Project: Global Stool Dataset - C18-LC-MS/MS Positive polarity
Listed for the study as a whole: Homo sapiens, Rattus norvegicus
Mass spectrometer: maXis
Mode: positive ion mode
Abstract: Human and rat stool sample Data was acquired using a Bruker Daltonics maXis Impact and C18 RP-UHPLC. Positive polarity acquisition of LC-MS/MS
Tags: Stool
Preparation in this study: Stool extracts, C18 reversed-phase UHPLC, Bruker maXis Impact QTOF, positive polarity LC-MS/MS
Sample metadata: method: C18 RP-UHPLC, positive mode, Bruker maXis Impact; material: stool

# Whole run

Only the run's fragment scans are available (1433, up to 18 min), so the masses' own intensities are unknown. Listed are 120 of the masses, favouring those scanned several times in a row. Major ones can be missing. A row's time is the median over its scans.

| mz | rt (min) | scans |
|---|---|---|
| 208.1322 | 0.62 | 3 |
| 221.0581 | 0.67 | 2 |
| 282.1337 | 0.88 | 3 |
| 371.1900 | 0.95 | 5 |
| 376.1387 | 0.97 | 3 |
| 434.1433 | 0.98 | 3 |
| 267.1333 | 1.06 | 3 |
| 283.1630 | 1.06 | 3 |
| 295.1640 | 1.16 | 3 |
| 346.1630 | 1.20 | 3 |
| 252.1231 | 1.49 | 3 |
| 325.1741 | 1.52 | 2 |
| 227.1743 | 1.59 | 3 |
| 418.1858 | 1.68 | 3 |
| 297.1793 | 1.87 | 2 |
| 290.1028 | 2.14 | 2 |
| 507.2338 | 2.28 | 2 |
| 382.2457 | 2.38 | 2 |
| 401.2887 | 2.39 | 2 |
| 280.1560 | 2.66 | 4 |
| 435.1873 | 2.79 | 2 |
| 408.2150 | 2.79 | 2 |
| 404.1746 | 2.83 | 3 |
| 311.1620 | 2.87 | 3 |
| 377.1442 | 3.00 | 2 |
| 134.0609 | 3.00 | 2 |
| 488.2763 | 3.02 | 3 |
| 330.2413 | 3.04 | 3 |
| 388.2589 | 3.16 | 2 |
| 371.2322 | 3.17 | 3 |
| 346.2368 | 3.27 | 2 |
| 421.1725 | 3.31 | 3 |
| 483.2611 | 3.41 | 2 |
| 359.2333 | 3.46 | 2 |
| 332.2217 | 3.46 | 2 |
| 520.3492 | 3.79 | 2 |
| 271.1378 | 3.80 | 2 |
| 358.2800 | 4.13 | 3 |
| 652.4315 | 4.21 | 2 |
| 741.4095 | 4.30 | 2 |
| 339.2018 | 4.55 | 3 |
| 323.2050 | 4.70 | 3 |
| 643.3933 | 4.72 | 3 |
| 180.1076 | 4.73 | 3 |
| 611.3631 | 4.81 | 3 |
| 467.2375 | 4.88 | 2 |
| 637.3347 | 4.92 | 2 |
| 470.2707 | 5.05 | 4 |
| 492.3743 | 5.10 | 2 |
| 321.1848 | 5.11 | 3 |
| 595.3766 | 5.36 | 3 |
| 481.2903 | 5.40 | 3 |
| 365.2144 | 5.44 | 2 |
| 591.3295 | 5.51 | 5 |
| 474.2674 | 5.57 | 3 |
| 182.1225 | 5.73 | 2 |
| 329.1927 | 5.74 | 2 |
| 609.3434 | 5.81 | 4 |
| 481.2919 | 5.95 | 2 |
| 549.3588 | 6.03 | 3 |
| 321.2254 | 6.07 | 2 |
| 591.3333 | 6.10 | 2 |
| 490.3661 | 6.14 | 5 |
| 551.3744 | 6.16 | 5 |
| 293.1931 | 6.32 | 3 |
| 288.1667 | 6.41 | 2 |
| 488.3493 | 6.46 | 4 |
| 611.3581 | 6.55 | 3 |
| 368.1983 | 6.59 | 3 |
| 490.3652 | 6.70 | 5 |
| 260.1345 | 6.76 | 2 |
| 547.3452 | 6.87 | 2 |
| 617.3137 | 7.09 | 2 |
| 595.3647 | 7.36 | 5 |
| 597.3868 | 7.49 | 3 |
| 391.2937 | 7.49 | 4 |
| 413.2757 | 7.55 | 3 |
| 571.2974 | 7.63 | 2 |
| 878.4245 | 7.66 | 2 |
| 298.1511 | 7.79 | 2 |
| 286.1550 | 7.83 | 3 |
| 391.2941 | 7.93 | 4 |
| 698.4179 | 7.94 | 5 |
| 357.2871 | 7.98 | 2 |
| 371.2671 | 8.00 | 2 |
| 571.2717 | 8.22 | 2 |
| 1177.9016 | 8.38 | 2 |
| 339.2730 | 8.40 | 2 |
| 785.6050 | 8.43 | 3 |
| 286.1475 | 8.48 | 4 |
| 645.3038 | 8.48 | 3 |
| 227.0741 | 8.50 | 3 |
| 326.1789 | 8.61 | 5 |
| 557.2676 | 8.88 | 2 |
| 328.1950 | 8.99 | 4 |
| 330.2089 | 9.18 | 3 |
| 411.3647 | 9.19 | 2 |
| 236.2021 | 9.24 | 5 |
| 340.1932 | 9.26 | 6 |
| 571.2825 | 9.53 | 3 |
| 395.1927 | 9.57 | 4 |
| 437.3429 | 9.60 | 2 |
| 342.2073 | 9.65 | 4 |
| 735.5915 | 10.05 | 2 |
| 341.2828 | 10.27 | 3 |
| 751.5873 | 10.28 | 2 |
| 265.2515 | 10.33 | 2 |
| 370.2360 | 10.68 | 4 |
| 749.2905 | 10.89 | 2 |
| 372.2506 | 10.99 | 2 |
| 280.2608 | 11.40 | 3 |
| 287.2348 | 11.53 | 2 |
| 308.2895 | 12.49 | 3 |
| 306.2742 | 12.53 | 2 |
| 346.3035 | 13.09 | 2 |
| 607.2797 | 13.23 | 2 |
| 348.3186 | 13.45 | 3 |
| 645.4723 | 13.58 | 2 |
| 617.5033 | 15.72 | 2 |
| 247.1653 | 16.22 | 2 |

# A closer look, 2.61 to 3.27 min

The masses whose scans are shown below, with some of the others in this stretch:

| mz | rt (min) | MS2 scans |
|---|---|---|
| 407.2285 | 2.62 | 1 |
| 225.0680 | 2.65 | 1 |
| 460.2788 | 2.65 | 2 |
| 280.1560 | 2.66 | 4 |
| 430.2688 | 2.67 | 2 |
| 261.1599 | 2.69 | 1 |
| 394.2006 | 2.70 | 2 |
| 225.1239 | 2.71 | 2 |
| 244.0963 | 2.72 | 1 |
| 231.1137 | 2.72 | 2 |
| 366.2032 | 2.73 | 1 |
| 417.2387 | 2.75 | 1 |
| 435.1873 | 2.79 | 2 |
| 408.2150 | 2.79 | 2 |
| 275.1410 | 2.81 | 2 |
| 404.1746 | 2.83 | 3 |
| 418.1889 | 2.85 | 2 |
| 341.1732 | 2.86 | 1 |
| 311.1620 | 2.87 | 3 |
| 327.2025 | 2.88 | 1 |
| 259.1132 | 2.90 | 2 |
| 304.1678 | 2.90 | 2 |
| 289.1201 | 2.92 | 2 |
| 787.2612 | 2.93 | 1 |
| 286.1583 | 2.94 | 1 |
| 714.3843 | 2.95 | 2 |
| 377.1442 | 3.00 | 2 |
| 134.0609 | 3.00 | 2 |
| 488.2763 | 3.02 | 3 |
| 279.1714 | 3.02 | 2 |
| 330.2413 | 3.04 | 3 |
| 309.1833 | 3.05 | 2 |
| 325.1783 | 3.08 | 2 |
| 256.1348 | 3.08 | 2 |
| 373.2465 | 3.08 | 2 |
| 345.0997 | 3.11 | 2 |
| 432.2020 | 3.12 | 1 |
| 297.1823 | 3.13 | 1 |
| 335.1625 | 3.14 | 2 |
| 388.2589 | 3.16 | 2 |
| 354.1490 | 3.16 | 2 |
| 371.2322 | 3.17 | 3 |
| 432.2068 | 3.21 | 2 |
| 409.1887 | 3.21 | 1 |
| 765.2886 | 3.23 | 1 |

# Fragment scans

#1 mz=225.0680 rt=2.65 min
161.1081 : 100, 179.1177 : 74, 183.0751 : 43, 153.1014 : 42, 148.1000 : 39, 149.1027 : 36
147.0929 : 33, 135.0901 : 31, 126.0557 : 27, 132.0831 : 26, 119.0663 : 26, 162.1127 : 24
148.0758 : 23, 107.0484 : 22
Unknown.

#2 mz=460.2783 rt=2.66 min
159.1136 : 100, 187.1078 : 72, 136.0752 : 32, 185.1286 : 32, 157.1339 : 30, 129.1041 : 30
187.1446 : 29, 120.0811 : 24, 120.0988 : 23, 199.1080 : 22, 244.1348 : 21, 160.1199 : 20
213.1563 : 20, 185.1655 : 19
Fragments with one fitting formula: 157.1339 C8H17N2O+, 120.0811 C8H10N+.

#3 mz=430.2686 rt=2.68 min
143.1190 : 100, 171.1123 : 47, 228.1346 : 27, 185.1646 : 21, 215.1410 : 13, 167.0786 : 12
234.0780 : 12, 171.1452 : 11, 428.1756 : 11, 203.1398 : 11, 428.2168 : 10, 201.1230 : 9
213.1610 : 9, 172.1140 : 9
Tentative composition C19H36N5O6+. This spectrum alone may not be enough to confirm it. (p = 0.57).
Peak formulas, by exact mass:
- 228.1346 C10H18N3O3+
- 213.1610 C11H21N2O2+
- 203.1398 C9H19N2O3+
- 201.1230 C9H17N2O3+
- 185.1646 C10H21N2O+
- 171.1123 C8H15N2O2+

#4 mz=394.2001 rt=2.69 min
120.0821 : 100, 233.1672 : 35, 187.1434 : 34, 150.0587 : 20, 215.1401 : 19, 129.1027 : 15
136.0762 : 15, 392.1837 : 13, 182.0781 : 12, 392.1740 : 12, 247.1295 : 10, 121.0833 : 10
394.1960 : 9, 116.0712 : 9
Tentative composition C19H28N3O6+. A better scan would help confirm this.

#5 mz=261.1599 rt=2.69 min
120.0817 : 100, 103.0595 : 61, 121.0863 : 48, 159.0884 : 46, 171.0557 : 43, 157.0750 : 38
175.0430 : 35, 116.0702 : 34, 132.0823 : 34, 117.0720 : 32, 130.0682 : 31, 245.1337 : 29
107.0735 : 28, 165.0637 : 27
Tentative composition C15H21N2O2+. Some main peaks are unassigned, so the spectrum may be mixed.

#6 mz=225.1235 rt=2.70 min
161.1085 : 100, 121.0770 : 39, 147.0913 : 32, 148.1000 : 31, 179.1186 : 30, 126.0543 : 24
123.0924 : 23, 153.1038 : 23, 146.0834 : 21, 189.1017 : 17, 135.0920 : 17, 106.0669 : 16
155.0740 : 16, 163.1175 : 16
Likely formula C11H16N2O3 ([M+H]+, ion C11H17N2O3+).

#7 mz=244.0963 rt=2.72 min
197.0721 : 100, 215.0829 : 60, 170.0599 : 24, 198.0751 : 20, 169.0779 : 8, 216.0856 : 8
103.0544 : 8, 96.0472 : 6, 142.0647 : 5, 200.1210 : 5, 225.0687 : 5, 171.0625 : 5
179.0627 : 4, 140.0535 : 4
Likely metal adduct ion. (p = 0.61)

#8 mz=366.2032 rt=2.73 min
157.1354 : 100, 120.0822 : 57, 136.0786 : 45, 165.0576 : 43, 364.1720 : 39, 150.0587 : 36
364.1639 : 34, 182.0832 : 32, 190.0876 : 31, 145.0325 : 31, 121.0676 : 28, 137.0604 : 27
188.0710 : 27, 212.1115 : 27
Tentative composition C18H28N3O5+. A better scan would help confirm this.

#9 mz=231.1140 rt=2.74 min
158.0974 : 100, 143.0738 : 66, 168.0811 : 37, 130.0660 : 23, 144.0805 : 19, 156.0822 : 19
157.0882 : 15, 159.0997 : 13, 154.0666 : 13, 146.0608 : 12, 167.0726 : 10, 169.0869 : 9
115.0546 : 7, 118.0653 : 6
Putatively Tetrahydroharman-3-carboxylic acid (C13H14N2O2, [M+H]+): C1(C(=O)O)Cc2c([nH]c3ccccc23)C(C)N1.
Peak formulas, by exact mass:
- 168.0811 C12H10N+ loss of CH5NO2
- 146.0608 C9H8NO+ loss of C4H7NO
- 144.0805 C10H10N+ loss of C3H5NO2
- 130.0660 C9H8N+ indolylmethyl (quinolinium)
- 118.0653 C8H8N+
- 115.0546 C9H7+

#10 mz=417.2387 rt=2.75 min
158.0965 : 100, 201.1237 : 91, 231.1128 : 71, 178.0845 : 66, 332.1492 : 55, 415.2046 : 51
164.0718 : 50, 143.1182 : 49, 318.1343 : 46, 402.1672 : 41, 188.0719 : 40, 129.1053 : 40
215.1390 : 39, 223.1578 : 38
Fragments with one fitting formula: 158.0965 C11H12N+.

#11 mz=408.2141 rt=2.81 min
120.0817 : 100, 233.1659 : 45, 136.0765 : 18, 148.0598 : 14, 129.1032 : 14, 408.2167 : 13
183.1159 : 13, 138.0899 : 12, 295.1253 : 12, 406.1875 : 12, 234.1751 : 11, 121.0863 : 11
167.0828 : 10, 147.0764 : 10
Fragments with one fitting formula: 136.0765 C8H10NO+, 129.1032 C6H13N2O+, 120.0817 C8H10N+.

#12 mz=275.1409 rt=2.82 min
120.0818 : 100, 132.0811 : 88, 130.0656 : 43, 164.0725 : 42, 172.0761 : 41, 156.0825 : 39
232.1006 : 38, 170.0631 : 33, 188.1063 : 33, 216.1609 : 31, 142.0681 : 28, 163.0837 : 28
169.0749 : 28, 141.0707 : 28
Tentative composition C15H19N2O3+. A better scan would help confirm this. (p = 0.70).
Peak formulas, by exact mass:
- 188.1063 C12H14NO+ loss of C3H5NO2
- 172.0761 C11H10NO+
- 169.0749 C11H9N2+
- 141.0707 C11H9+
- 132.0811 C9H10N+
- 130.0656 C9H8N+
- 120.0818 C8H10N+

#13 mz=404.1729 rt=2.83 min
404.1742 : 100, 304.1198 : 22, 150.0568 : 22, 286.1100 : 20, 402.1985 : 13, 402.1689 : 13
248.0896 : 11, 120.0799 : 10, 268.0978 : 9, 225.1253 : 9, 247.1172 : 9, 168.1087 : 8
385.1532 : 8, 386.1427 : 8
Candidate ion formulas, none certain: C18H30NO7S+ 0.15.

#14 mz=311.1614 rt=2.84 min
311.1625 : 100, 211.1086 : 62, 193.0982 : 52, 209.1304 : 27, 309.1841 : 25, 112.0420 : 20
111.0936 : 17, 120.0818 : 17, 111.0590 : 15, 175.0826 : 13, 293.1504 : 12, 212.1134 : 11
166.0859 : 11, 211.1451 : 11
Mass differences fit H2O to 293.1504.

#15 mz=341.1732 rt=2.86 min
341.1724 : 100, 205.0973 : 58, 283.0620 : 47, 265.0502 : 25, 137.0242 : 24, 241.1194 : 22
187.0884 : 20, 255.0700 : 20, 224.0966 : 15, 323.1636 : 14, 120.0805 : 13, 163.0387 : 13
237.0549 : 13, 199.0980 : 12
Tentative composition C16H25N2O6+. A better scan would help confirm this.

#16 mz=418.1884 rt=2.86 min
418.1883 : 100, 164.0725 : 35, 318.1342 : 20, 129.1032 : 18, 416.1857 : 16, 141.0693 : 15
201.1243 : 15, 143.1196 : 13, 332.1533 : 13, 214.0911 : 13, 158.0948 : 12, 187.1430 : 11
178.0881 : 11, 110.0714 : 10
Fragments with one fitting formula: 141.0693 C11H9+, 129.1032 C6H13N2O+.

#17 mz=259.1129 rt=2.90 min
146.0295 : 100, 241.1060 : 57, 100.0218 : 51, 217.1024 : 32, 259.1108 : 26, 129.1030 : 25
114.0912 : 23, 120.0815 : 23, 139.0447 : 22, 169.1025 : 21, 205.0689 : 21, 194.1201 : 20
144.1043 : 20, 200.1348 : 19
Mass differences fit C2H2O to 217.1024. Fragments with one fitting formula: 129.1030 C6H13N2O+, 120.0815 C8H10N+.

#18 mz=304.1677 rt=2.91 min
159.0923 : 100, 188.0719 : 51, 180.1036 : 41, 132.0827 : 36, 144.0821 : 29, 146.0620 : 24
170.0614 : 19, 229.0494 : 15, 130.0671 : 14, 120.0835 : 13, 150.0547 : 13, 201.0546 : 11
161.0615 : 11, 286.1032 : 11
Ion formula C16H22N3O3+; adduct and structure open. A better scan would help confirm this.

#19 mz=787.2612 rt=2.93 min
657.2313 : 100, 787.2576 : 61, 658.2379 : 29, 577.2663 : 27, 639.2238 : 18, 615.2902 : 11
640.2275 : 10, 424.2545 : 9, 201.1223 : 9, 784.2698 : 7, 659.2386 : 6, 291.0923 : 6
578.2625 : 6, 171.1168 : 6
Tentative composition C31H44N6O16P+. A better scan would help confirm this. (p = 0.72).
Peak formulas, by exact mass:
- 787.2576 C31H44N6O16P+ (precursor)
- 171.1168 C13H15+

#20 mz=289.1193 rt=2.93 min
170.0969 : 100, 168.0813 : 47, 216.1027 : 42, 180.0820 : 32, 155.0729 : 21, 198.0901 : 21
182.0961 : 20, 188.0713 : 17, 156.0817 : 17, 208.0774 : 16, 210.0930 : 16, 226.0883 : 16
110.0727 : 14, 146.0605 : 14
Likely formula C15H16N2O4 ([M+H]+, ion C15H17N2O4+). (p = 0.94).
Ranked candidates for C15H16N2O4 [M+H]+:
- O=C(O)CCC1NC(C(=O)O)Cc2c1[nH]c1ccccc21, p=0.49
- O=C(O)CCC1(C(=O)O)NCCc2c1[nH]c1ccccc21, p=0.09
- not listed, p=0.42
Peak formulas, by exact mass:
- 216.1027 C13H14NO2+ loss of C2H3NO2
- 198.0901 C13H12NO+ loss of C2H5NO3
- 188.0713 C11H10NO2+
- 182.0961 C13H12N+
- 170.0969 C12H12N+
- 168.0813 C12H10N+
- 156.0817 C11H10N+
- 146.0605 C9H8NO+

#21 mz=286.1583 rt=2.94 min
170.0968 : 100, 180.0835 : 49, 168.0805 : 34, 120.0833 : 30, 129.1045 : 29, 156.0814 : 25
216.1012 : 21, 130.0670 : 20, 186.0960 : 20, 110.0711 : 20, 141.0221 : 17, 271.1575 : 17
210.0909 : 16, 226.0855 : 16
Fragments with one fitting formula: 170.0968 C12H12N+, 156.0814 C11H10N+.

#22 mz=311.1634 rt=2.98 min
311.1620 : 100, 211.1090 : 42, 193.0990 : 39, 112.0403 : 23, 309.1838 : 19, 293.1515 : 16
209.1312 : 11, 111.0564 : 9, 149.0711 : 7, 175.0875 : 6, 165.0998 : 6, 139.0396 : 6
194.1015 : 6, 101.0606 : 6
Mass differences fit H2O to 293.1515. Fragments with one fitting formula: 112.0403 C5H6NO2+, 101.0606 C5H9O2+.

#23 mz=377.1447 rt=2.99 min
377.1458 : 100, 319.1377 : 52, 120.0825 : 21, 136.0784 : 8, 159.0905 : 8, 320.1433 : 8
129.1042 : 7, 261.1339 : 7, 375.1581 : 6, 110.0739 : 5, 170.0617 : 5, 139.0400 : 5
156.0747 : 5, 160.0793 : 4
Tentatively Riboflavin, Cc1cc2nc3c(=O)[nH]c(=O)nc-3n(CC(O)C(O)C(O)CO)c2cc1C (C17H20N4O6, [M+H]+). (p = 0.51). Likely class: Pteridines and derivatives. A better scan would help confirm this.
Ranked candidates for C17H20N4O6 [M+H]+:
- Riboflavin, Cc1cc2nc3c(=O)[nH]c(=O)nc-3n(CC(O)C(O)C(O)CO)c2cc1C, p=0.51
- Cc1ccc2c(nc3c(=O)[nH]c(=O)nc-3n2CC(O)C(O)C(O)CO)c1C, p=0.07
- not listed, p=0.42
Peak formulas, by exact mass:
- 377.1458 C17H21N4O6+ (precursor)
- 319.1377 C15H19N4O4+ loss of C2H2O2
- 159.0905 C10H11N2+

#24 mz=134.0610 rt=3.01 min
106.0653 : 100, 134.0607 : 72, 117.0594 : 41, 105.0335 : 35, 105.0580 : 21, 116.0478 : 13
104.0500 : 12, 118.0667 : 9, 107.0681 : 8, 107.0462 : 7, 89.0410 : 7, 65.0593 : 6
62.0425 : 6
Likely formula C8H7NO ([M+H]+, ion C8H8NO+). (p = 0.89). Likely class: Indoles and derivatives. A better scan would help confirm this.
Ranked candidates for C8H7NO [M+H]+:
- 2-Oxindole, O=C1Cc2ccccc2N1, p=0.15
- 3-hydroxyindole, Oc1c[nH]c2ccccc12, p=0.03
- not listed, p=0.82
Peak formulas, by exact mass:
- 134.0607 C8H8NO+ (precursor)
- 106.0653 C7H8N+ loss of CO
- 105.0335 C7H5O+ loss of CH3N
- 104.0500 C7H6N+ loss of CH2O

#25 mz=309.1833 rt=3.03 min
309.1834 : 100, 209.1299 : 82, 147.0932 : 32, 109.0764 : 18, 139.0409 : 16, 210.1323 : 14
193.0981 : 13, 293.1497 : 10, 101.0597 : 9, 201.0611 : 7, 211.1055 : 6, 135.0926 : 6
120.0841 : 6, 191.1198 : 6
Fragments with one fitting formula: 109.0764 C6H9N2+. Candidate ion formulas, none certain: C14H30O5P+ 0.20.

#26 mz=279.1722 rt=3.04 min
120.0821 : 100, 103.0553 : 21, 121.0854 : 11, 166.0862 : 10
Tentative composition C15H23N2O3+. A better scan would help confirm this.

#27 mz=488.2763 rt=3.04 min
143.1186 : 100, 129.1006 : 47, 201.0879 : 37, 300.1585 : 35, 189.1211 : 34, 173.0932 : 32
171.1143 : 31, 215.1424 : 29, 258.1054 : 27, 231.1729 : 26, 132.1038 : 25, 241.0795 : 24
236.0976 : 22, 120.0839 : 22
Fragments with one fitting formula: 143.1186 C7H15N2O+.

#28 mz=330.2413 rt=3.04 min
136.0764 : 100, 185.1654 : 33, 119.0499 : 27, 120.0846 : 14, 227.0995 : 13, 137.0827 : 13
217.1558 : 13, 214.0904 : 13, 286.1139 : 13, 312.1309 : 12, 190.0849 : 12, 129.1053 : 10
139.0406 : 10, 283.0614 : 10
Tentative composition C16H32N3O4+. A better scan would help confirm this. (p = 0.78).
Ranked candidates for C16H31N3O4 [M+H]+:
- Val-Val-Ile, CCC(C)C(NC(=O)C(NC(=O)C(N)C(C)C)C(C)C)C(=O)O, p=0.26
- COC(=O)C(NC(=O)C(NC(=O)C(N)C(C)C)C(C)C)C(C)C, p=0.04
- not listed, p=0.70
Peak formulas, by exact mass:
- 217.1558 C10H21N2O3+
- 185.1654 C10H21N2O+
- 136.0764 C8H10NO+
- 119.0499 C8H7O+

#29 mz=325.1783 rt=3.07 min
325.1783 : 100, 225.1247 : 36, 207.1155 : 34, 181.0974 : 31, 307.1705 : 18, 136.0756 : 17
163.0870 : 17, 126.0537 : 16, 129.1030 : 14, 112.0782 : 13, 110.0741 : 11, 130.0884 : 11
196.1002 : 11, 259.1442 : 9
Fragments with one fitting formula: 129.1030 C6H13N2O+.

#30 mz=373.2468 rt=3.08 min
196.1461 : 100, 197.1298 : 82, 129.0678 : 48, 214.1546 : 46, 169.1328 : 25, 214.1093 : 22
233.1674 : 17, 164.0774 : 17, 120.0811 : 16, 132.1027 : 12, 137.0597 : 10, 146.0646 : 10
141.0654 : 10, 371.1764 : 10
Likely formula C17H32N4O5 ([M+H]+, ion C17H33N4O5+). A better scan would help confirm this. (p = 0.80).
Peak formulas, by exact mass:
- 214.1546 C10H20N3O2+
- 169.1328 C9H17N2O+
- 141.0654 C6H9N2O2+
- 137.0597 C8H9O2+
- 132.1027 C6H14NO2+
- 120.0811 C8H10N+

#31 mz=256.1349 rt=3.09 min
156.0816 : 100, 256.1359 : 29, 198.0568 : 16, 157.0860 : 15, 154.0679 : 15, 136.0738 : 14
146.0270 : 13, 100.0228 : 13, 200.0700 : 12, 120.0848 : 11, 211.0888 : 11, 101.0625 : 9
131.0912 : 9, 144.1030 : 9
Tentative composition C16H18NO2+. A better scan would help confirm this. (p = 0.73).
Peak formulas, by exact mass:
- 200.0700 C12H10NO2+ loss of C4H8
- 156.0816 C11H10N+

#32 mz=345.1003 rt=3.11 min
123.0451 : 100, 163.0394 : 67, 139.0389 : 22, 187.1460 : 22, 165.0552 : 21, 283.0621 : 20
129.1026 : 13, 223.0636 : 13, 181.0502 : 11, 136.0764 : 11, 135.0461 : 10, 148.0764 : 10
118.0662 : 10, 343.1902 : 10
Fragments with one fitting formula: 136.0764 C8H10NO+. Candidate ion formulas, none certain: C16H17N4O3S+ 0.31.

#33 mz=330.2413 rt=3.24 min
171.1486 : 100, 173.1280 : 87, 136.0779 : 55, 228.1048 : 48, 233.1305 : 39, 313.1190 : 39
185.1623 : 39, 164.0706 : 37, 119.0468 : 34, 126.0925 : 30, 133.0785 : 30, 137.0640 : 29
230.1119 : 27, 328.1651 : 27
Tentative composition C16H32N3O4+. A better scan would help confirm this. Some main peaks are unassigned, so the spectrum may be mixed.

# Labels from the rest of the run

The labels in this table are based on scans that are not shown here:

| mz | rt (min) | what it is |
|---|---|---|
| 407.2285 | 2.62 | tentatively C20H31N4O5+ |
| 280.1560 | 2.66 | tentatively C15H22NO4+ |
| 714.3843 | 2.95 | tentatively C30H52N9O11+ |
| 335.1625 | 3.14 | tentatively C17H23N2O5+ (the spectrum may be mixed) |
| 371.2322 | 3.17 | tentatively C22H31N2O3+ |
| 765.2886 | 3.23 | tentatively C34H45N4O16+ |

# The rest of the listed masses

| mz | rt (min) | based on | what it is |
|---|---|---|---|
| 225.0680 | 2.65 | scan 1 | unlabelled |
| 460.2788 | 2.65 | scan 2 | unlabelled |
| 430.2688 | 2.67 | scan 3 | tentatively C19H36N5O6+ |
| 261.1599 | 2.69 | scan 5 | tentatively C15H21N2O2+ (the spectrum may be mixed) |
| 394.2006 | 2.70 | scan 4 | tentatively C19H28N3O6+ |
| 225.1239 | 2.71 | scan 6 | probably C11H16N2O3 [M+H]+ |
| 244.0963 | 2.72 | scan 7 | probably a metal adduct ion |
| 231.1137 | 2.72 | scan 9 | putatively Tetrahydroharman-3-carboxylic acid, C13H14N2O2 [M+H]+ |
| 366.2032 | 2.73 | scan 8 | tentatively C18H28N3O5+ |
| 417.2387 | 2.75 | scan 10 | unlabelled |
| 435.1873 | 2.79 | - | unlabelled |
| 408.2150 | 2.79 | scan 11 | unlabelled |
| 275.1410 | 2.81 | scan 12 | tentatively C15H19N2O3+ |
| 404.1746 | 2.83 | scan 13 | unlabelled |
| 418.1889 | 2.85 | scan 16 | unlabelled |
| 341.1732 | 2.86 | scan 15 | tentatively C16H25N2O6+ |
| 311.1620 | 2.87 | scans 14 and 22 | unlabelled |
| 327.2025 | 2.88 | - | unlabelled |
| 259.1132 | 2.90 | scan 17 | unlabelled |
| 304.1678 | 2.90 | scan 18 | probably C16H22N3O3+ |
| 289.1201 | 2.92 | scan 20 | probably C15H16N2O4 [M+H]+ |
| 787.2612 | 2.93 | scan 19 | tentatively C31H44N6O16P+ |
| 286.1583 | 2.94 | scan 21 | unlabelled |
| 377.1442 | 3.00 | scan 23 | tentatively Riboflavin, C17H20N4O6 [M+H]+ |
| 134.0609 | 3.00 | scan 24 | probably C8H7NO [M+H]+ |
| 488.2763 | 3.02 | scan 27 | unlabelled |
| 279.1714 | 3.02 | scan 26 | tentatively C15H23N2O3+ |
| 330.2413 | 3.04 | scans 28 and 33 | tentatively C16H32N3O4+ |
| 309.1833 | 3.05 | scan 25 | unlabelled |
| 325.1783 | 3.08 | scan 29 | unlabelled |
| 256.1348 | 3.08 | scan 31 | tentatively C16H18NO2+ |
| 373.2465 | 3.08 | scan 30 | probably C17H32N4O5 [M+H]+ |
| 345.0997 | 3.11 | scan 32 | unlabelled |
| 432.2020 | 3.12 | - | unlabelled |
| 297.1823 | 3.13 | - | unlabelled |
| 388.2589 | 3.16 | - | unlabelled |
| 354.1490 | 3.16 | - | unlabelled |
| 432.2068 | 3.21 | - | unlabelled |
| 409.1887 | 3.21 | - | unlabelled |